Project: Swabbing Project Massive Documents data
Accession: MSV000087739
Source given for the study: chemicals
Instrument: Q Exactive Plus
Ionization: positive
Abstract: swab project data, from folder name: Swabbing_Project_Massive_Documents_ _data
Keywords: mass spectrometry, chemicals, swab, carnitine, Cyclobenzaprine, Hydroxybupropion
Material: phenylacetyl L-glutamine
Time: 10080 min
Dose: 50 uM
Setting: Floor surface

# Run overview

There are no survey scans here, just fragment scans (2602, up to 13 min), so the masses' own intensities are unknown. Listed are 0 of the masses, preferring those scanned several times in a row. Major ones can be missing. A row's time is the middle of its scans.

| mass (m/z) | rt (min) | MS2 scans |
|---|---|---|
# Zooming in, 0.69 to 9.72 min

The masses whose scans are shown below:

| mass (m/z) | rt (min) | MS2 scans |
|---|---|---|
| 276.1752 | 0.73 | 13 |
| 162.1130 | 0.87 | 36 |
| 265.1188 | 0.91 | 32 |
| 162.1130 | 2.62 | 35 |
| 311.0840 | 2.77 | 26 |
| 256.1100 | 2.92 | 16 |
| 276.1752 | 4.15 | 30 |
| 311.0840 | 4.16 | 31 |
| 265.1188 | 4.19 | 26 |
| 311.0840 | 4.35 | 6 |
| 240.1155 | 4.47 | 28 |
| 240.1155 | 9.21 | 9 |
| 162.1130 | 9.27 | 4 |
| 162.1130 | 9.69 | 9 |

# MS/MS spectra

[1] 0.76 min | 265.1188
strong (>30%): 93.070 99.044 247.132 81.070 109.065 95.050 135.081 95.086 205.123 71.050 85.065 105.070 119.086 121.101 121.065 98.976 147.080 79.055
The ion is C13H17N2O4+. A better scan would help confirm this.
Peaks: 71.050 = C4H7O+; 79.055 = C6H7+; 81.070 = C6H9+; 85.065 = C5H9O+; 93.070 = C7H9+; 95.050 = C6H7O+; 95.086 = C7H11+; 99.044 = C5H7O2+; 105.070 = C8H9+; 109.065 = C7H9O+; 119.086 = C9H11+; 121.065 = C8H9O+; 135.081 = C9H11O+; 147.080 = C10H11O+

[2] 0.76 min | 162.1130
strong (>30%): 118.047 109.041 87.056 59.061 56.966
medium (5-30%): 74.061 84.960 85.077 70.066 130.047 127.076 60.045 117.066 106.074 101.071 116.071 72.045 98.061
Best ion formula, uncertain: C7H16NO3+. Much of the strong signal is not assigned to this ion.

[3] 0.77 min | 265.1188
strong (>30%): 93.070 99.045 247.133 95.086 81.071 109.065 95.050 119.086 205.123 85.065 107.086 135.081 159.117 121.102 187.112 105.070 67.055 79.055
The ion is C13H17N2O4+. A better scan would help confirm this.
Peaks: 67.055 = C5H7+; 79.055 = C6H7+; 81.071 = C6H9+; 85.065 = C5H9O+; 93.070 = C7H9+; 95.050 = C6H7O+; 95.086 = C7H11+; 99.045 = C5H7O2+; 105.070 = C8H9+; 107.086 = C8H11+; 109.065 = C7H9O+; 119.086 = C9H11+; 135.081 = C9H11O+; 159.117 = C12H15+

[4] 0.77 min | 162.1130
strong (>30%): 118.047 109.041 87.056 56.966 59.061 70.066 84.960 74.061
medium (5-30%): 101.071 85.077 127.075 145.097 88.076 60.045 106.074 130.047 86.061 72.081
Best ion formula, uncertain: C7H16NO3+.

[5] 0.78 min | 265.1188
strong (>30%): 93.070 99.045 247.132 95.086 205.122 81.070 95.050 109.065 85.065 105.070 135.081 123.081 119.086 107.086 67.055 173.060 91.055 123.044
The ion is C13H17N2O4+. A better scan would help confirm this.
Peaks: 67.055 = C5H7+; 81.070 = C6H9+; 85.065 = C5H9O+; 91.055 = C7H7+; 93.070 = C7H9+; 95.050 = C6H7O+; 95.086 = C7H11+; 99.045 = C5H7O2+; 105.070 = C8H9+; 107.086 = C8H11+; 109.065 = C7H9O+; 119.086 = C9H11+; 123.044 = C7H7O2+; 135.081 = C9H11O+; 173.060 = C11H9O2+ (C2H8N2O2 lost)

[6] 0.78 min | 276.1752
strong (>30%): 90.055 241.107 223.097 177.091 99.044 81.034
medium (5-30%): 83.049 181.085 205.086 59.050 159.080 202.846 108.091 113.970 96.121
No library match. Formula: undetermined. Small ions: 90.055 C3H8NO2+, 59.050 C3H7O+.

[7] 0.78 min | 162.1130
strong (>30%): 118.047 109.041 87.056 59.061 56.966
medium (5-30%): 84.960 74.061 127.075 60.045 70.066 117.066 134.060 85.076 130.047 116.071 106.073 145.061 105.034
Best ion formula, uncertain: C7H16NO3+. Much of the strong signal is not assigned to this ion.

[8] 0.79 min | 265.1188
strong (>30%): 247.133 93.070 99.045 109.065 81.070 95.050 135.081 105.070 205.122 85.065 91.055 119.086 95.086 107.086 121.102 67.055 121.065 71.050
The ion is C13H17N2O4+. A better scan would help confirm this.
Peaks: 67.055 = C5H7+; 71.050 = C4H7O+; 81.070 = C6H9+; 85.065 = C5H9O+; 91.055 = C7H7+; 93.070 = C7H9+; 95.050 = C6H7O+; 95.086 = C7H11+; 99.045 = C5H7O2+; 105.070 = C8H9+; 107.086 = C8H11+; 109.065 = C7H9O+; 119.086 = C9H11+; 121.065 = C8H9O+; 135.081 = C9H11O+

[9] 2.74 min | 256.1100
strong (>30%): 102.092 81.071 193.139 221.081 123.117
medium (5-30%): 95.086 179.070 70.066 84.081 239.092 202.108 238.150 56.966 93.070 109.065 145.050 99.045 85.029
[M+H]+ of C13H18ClNO2; best candidate, uncertain: Radafaxine, CC1NC(C)(C)COC1(O)c1cccc(Cl)c1. A better scan would help confirm this.
Ranked candidates for C13H18ClNO2 [M+H]+: Radafaxine, CC1NC(C)(C)COC1(O)c1cccc(Cl)c1, p=0.54; hydroxybupropion, CC(NC(C)(C)CO)C(=O)c1cccc(Cl)c1, p=0.10; 2-(4-chlorophenyl)-3,5,5-trimethylmorpholin-2-ol, CC1NC(C)(C)COC1(O)c1ccc(Cl)cc1, p=0.07; not listed, p=0.29
Peaks: 70.066 = C4H8N+; 81.071 = C6H9+; 84.081 = C5H10N+; 85.029 = C4H5O2+; 93.070 = C7H9+; 95.086 = C7H11+; 99.045 = C5H7O2+; 102.092 = C5H12NO+; 109.065 = C7H9O+; 123.117 = C9H15+

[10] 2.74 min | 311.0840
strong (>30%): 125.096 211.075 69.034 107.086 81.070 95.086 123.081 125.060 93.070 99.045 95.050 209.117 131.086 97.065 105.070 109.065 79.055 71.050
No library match. Formula: undetermined. Small ions: 131.086 C10H11+, 107.086 C8H11+, 105.070 C8H9+, 95.086 C7H11+, 93.070 C7H9+, 81.070 C6H9+, 79.055 C6H7+, 71.050 C4H7O+, 69.034 C4H5O+.

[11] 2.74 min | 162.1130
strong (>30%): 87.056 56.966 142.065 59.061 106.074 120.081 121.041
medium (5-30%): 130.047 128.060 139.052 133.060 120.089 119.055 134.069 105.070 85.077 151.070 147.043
Best ion formula, uncertain: C7H16NO3+. A better scan would help confirm this. Much of the strong signal is not assigned to this ion.

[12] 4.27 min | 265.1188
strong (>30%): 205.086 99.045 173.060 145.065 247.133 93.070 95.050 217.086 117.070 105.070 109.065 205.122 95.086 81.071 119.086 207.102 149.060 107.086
Best ion formula, uncertain: C13H17N2O4+.
Peaks: 81.071 = C6H9+; 93.070 = C7H9+; 95.050 = C6H7O+; 95.086 = C7H11+; 99.045 = C5H7O2+; 105.070 = C8H9+; 107.086 = C8H11+; 109.065 = C7H9O+; 117.070 = C9H9+; 119.086 = C9H11+; 145.065 = C10H9O+; 149.060 = C9H9O2+; 173.060 = C11H9O2+ (C2H8N2O2 lost); 205.086 = C12H13O3+ (CH4N2O lost); 207.102 = C12H15O3+ (CH2N2O lost)

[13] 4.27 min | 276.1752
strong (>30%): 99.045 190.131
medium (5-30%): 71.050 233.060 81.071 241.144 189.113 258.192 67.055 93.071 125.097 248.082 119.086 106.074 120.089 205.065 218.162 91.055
Best ion formula, uncertain: C20H22N+. A better scan would help confirm this.

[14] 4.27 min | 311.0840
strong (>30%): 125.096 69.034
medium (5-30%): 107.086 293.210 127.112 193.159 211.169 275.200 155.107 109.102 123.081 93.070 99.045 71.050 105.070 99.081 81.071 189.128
Tentatively Sulfadimethoxine, COc1cc(NS(=O)(=O)c2ccc(N)cc2)nc(OC)n1 or a related isomer (C12H14N4O4S, [M+H]+). A better scan would help confirm this.
Ranked candidates for C12H14N4O4S [M+H]+: Sulfadimethoxine, COc1cc(NS(=O)(=O)c2ccc(N)cc2)nc(OC)n1, p=0.27; Sulfadoxine, COc1ncnc(NS(=O)(=O)c2ccc(N)cc2)c1OC, p=0.06; sulphamoprine, COc1cc(OC)nc(NS(=O)(=O)c2ccc(N)cc2)n1, p=0.04; not listed, p=0.63
Peaks: 69.034 = C4H5O+; 71.050 = C4H7O+; 81.071 = C6H9+; 93.070 = C7H9+; 99.045 = C5H7O2+; 99.081 = C6H11O+; 105.070 = C8H9+; 107.086 = C8H11+; 109.102 = C8H13+; 125.096 = C8H13O+; 155.107 = C9H15O2+; 189.128 = C11H15N3+•

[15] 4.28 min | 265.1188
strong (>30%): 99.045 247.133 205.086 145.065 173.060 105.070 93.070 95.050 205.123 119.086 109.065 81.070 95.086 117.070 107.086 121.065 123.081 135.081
Best ion formula, uncertain: C13H17N2O4+.
Peaks: 81.070 = C6H9+; 93.070 = C7H9+; 95.050 = C6H7O+; 95.086 = C7H11+; 99.045 = C5H7O2+; 105.070 = C8H9+; 107.086 = C8H11+; 109.065 = C7H9O+; 117.070 = C9H9+; 119.086 = C9H11+; 121.065 = C8H9O+; 135.081 = C9H11O+; 145.065 = C10H9O+; 173.060 = C11H9O2+ (C2H8N2O2 lost); 205.086 = C12H13O3+ (CH4N2O lost)

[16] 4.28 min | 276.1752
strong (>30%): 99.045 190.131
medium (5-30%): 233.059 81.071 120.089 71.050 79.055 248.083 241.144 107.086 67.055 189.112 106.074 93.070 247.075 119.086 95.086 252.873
The ion is C20H22N+. A better scan would help confirm this.

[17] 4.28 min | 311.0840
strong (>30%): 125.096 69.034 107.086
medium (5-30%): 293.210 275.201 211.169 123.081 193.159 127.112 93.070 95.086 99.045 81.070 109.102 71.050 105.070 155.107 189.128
Tentatively Sulfadimethoxine, COc1cc(NS(=O)(=O)c2ccc(N)cc2)nc(OC)n1 or a related isomer (C12H14N4O4S, [M+H]+). A better scan would help confirm this.
Ranked candidates for C12H14N4O4S [M+H]+: Sulfadimethoxine, COc1cc(NS(=O)(=O)c2ccc(N)cc2)nc(OC)n1, p=0.27; Sulfadoxine, COc1ncnc(NS(=O)(=O)c2ccc(N)cc2)c1OC, p=0.06; sulphamoprine, COc1cc(OC)nc(NS(=O)(=O)c2ccc(N)cc2)n1, p=0.04; not listed, p=0.63
Peaks: 69.034 = C4H5O+; 71.050 = C4H7O+; 81.070 = C6H9+; 93.070 = C7H9+; 95.086 = C7H11+; 99.045 = C5H7O2+; 105.070 = C8H9+; 107.086 = C8H11+; 109.102 = C8H13+; 125.096 = C8H13O+; 155.107 = C9H15O2+

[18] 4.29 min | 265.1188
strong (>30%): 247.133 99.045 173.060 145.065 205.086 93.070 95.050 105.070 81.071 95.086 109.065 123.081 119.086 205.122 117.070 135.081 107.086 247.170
Best ion formula, uncertain: C13H17N2O4+.
Peaks: 81.071 = C6H9+; 93.070 = C7H9+; 95.050 = C6H7O+; 95.086 = C7H11+; 99.045 = C5H7O2+; 105.070 = C8H9+; 107.086 = C8H11+; 109.065 = C7H9O+; 117.070 = C9H9+; 119.086 = C9H11+; 135.081 = C9H11O+; 145.065 = C10H9O+; 173.060 = C11H9O2+ (C2H8N2O2 lost); 205.086 = C12H13O3+ (CH4N2O lost)

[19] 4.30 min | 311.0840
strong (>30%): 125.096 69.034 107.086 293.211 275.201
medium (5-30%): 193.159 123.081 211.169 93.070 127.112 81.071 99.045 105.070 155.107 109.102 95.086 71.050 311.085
Tentatively Sulfadimethoxine, COc1cc(NS(=O)(=O)c2ccc(N)cc2)nc(OC)n1 or a related isomer (C12H14N4O4S, [M+H]+). A better scan would help confirm this.
Ranked candidates for C12H14N4O4S [M+H]+: Sulfadimethoxine, COc1cc(NS(=O)(=O)c2ccc(N)cc2)nc(OC)n1, p=0.27; Sulfadoxine, COc1ncnc(NS(=O)(=O)c2ccc(N)cc2)c1OC, p=0.06; sulphamoprine, COc1cc(OC)nc(NS(=O)(=O)c2ccc(N)cc2)n1, p=0.04; not listed, p=0.63
Peaks: 69.034 = C4H5O+; 71.050 = C4H7O+; 81.071 = C6H9+; 93.070 = C7H9+; 95.086 = C7H11+; 99.045 = C5H7O2+; 105.070 = C8H9+; 107.086 = C8H11+; 109.102 = C8H13+; 125.096 = C8H13O+; 155.107 = C9H15O2+; 311.085 = C12H15N4O4S+ (precursor)

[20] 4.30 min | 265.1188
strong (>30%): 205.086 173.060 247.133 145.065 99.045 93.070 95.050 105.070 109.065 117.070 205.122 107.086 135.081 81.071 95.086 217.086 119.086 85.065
Best ion formula, uncertain: C13H17N2O4+.
Peaks: 81.071 = C6H9+; 85.065 = C5H9O+; 93.070 = C7H9+; 95.050 = C6H7O+; 95.086 = C7H11+; 99.045 = C5H7O2+; 105.070 = C8H9+; 107.086 = C8H11+; 109.065 = C7H9O+; 117.070 = C9H9+; 119.086 = C9H11+; 135.081 = C9H11O+; 145.065 = C10H9O+; 173.060 = C11H9O2+ (C2H8N2O2 lost); 205.086 = C12H13O3+ (CH4N2O lost)

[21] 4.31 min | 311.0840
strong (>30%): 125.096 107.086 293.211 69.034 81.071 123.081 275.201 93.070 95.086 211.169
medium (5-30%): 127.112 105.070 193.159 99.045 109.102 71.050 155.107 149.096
Tentatively Sulfadimethoxine, COc1cc(NS(=O)(=O)c2ccc(N)cc2)nc(OC)n1 or a related isomer (C12H14N4O4S, [M+H]+). A better scan would help confirm this.
Ranked candidates for C12H14N4O4S [M+H]+: Sulfadimethoxine, COc1cc(NS(=O)(=O)c2ccc(N)cc2)nc(OC)n1, p=0.27; Sulfadoxine, COc1ncnc(NS(=O)(=O)c2ccc(N)cc2)c1OC, p=0.06; sulphamoprine, COc1cc(OC)nc(NS(=O)(=O)c2ccc(N)cc2)n1, p=0.04; not listed, p=0.63
Peaks: 69.034 = C4H5O+; 71.050 = C4H7O+; 81.071 = C6H9+; 93.070 = C7H9+; 95.086 = C7H11+; 99.045 = C5H7O2+; 105.070 = C8H9+; 107.086 = C8H11+; 109.102 = C8H13+; 125.096 = C8H13O+; 149.096 = C10H13O+; 155.107 = C9H15O2+

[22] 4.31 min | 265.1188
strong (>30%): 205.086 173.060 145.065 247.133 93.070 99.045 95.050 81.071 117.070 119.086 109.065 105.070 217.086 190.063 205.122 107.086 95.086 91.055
Best ion formula, uncertain: C13H17N2O4+.
Peaks: 81.071 = C6H9+; 91.055 = C7H7+; 93.070 = C7H9+; 95.050 = C6H7O+; 95.086 = C7H11+; 99.045 = C5H7O2+; 105.070 = C8H9+; 107.086 = C8H11+; 109.065 = C7H9O+; 117.070 = C9H9+; 119.086 = C9H11+; 145.065 = C10H9O+; 173.060 = C11H9O2+ (C2H8N2O2 lost); 190.063 = C11H10O3+•; 205.086 = C12H13O3+ (CH4N2O lost)

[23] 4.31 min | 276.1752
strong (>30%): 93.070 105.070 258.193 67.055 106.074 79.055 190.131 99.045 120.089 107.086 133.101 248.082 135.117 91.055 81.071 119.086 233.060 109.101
The ion is C20H22N+. A better scan would help confirm this.

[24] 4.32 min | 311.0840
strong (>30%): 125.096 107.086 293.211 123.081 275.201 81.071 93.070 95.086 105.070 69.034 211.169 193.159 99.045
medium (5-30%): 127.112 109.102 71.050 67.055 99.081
Tentatively Sulfadimethoxine, COc1cc(NS(=O)(=O)c2ccc(N)cc2)nc(OC)n1 or a related isomer (C12H14N4O4S, [M+H]+). A better scan would help confirm this.
Ranked candidates for C12H14N4O4S [M+H]+: Sulfadimethoxine, COc1cc(NS(=O)(=O)c2ccc(N)cc2)nc(OC)n1, p=0.27; Sulfadoxine, COc1ncnc(NS(=O)(=O)c2ccc(N)cc2)c1OC, p=0.06; sulphamoprine, COc1cc(OC)nc(NS(=O)(=O)c2ccc(N)cc2)n1, p=0.04; not listed, p=0.63
Peaks: 67.055 = C5H7+; 69.034 = C4H5O+; 71.050 = C4H7O+; 81.071 = C6H9+; 93.070 = C7H9+; 95.086 = C7H11+; 99.045 = C5H7O2+; 99.081 = C6H11O+; 105.070 = C8H9+; 107.086 = C8H11+; 109.102 = C8H13+; 125.096 = C8H13O+

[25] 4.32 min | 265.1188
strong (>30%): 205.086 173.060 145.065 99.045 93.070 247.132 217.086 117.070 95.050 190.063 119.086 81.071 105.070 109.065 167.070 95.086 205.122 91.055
Best ion formula, uncertain: C13H17N2O4+.
Peaks: 81.071 = C6H9+; 91.055 = C7H7+; 93.070 = C7H9+; 95.050 = C6H7O+; 95.086 = C7H11+; 99.045 = C5H7O2+; 105.070 = C8H9+; 109.065 = C7H9O+; 117.070 = C9H9+; 119.086 = C9H11+; 145.065 = C10H9O+; 167.070 = C9H11O3+ (C4H6N2O lost); 173.060 = C11H9O2+ (C2H8N2O2 lost); 190.063 = C11H10O3+•; 205.086 = C12H13O3+ (CH4N2O lost)

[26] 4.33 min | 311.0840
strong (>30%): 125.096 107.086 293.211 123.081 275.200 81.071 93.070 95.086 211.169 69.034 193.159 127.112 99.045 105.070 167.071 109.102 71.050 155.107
Tentatively Sulfadimethoxine, COc1cc(NS(=O)(=O)c2ccc(N)cc2)nc(OC)n1 or a related isomer (C12H14N4O4S, [M+H]+). A better scan would help confirm this.
Ranked candidates for C12H14N4O4S [M+H]+: Sulfadimethoxine, COc1cc(NS(=O)(=O)c2ccc(N)cc2)nc(OC)n1, p=0.27; Sulfadoxine, COc1ncnc(NS(=O)(=O)c2ccc(N)cc2)c1OC, p=0.06; sulphamoprine, COc1cc(OC)nc(NS(=O)(=O)c2ccc(N)cc2)n1, p=0.04; not listed, p=0.63
Peaks: 69.034 = C4H5O+; 71.050 = C4H7O+; 81.071 = C6H9+; 93.070 = C7H9+; 95.086 = C7H11+; 99.045 = C5H7O2+; 105.070 = C8H9+; 107.086 = C8H11+; 109.102 = C8H13+; 125.096 = C8H13O+; 155.107 = C9H15O2+; 167.071 = C9H11O3+

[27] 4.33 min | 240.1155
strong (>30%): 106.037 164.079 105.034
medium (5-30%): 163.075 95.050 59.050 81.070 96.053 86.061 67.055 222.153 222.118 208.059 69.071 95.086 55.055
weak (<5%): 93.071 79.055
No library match. Formula: undetermined. Small ions: 95.086 C7H11+, 86.061 C4H8NO+, 81.070 C6H9+, 69.071 C5H9+, 67.055 C5H7+, 59.050 C3H7O+, 55.055 C4H7+.

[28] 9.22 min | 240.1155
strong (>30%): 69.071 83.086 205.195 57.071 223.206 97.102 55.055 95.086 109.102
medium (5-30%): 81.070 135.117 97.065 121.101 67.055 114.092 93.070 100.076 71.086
Best ion formula, uncertain: C13H19ClNO+.
Peaks: 55.055 = C4H7+; 57.071 = C4H9+; 67.055 = C5H7+; 69.071 = C5H9+; 71.086 = C5H11+; 81.070 = C6H9+; 83.086 = C6H11+; 93.070 = C7H9+; 95.086 = C7H11+; 97.065 = C6H9O+; 97.102 = C7H13+; 100.076 = C5H10NO+; 109.102 = C8H13+; 114.092 = C6H12NO+; 135.117 = C10H15+

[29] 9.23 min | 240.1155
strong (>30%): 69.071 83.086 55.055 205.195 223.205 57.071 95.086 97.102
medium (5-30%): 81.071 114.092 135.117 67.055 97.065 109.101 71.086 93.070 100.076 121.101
Best ion formula, uncertain: C13H19ClNO+.
Peaks: 55.055 = C4H7+; 57.071 = C4H9+; 67.055 = C5H7+; 69.071 = C5H9+; 71.086 = C5H11+; 81.071 = C6H9+; 83.086 = C6H11+; 93.070 = C7H9+; 95.086 = C7H11+; 97.065 = C6H9O+; 97.102 = C7H13+; 100.076 = C5H10NO+; 109.101 = C8H13+; 114.092 = C6H12NO+; 135.117 = C10H15+

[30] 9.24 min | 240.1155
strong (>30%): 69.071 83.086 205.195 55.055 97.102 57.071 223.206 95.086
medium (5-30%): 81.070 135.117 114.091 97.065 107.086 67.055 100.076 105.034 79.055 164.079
Best ion formula, uncertain: C13H19ClNO+.
Peaks: 55.055 = C4H7+; 57.071 = C4H9+; 67.055 = C5H7+; 69.071 = C5H9+; 79.055 = C6H7+; 81.070 = C6H9+; 83.086 = C6H11+; 95.086 = C7H11+; 97.065 = C6H9O+; 97.102 = C7H13+; 100.076 = C5H10NO+; 105.034 = C7H5O+; 107.086 = C8H11+; 114.091 = C6H12NO+; 135.117 = C10H15+

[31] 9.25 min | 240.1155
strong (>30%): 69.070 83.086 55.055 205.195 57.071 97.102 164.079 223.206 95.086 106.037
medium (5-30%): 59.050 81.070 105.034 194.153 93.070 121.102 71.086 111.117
Best ion formula, uncertain: C13H19ClNO+. A better scan would help confirm this.
Peaks: 55.055 = C4H7+; 57.071 = C4H9+; 59.050 = C3H7O+; 69.070 = C5H9+; 71.086 = C5H11+; 81.070 = C6H9+; 83.086 = C6H11+; 93.070 = C7H9+; 95.086 = C7H11+; 97.102 = C7H13+; 105.034 = C7H5O+; 111.117 = C8H15+

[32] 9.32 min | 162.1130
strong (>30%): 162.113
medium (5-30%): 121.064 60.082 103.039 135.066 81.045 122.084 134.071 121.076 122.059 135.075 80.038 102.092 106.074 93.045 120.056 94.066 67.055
The ion is C7H16NO3+.

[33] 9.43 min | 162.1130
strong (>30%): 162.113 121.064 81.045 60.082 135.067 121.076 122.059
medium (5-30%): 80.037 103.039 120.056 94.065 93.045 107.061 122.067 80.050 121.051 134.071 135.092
The ion is C7H16NO3+.

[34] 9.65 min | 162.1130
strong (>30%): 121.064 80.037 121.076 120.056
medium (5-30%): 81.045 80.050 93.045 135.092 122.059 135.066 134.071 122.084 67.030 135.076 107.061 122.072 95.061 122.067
The ion is C7H16NO3+. A better scan would help confirm this. Much of the strong signal is not assigned to this ion.

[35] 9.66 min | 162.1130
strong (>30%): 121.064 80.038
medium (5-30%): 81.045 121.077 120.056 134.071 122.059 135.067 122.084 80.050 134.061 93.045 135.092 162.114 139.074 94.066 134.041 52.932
The ion is C7H16NO3+. A better scan would help confirm this. Much of the strong signal is not assigned to this ion.

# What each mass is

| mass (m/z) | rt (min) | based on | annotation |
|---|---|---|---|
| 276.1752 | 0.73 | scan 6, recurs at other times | no label (perhaps background, or a peak's tail) |
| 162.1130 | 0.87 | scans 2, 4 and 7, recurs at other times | tentatively C7H16NO3+ (the spectrum may be mixed) (perhaps background, or a peak's tail) |
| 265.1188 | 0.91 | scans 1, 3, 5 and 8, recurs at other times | probably C13H17N2O4+ (perhaps background, or a peak's tail) |
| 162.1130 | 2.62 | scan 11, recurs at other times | tentatively C7H16NO3+ (the spectrum may be mixed) (perhaps background, or a peak's tail) |
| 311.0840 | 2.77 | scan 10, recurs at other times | no label (perhaps background, or a peak's tail) |
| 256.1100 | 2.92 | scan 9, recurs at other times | tentatively Radafaxine, C13H18ClNO2 [M+H]+ (perhaps background, or a peak's tail) |
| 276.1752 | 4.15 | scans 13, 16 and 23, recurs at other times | tentatively C20H22N+ (perhaps background, or a peak's tail) |
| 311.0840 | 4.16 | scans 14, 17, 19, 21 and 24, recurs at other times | tentatively Sulfadimethoxine or an isomer, C12H14N4O4S [M+H]+, often an added standard (perhaps background, or a peak's tail) |
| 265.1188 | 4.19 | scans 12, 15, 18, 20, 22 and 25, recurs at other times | tentatively C13H17N2O4+ (perhaps background, or a peak's tail) |
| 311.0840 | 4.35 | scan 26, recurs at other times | tentatively Sulfadimethoxine or an isomer, C12H14N4O4S [M+H]+, often an added standard (perhaps background, or a peak's tail) |
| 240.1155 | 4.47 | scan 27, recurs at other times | no label (perhaps background, or a peak's tail) |
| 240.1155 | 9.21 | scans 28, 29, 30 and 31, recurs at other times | tentatively C13H19ClNO+ (perhaps background, or a peak's tail) |
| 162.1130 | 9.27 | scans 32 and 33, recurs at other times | probably C7H16NO3+ (perhaps background, or a peak's tail) |
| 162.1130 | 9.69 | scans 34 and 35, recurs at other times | probably C7H16NO3+ (the spectrum may be mixed) (perhaps background, or a peak's tail) |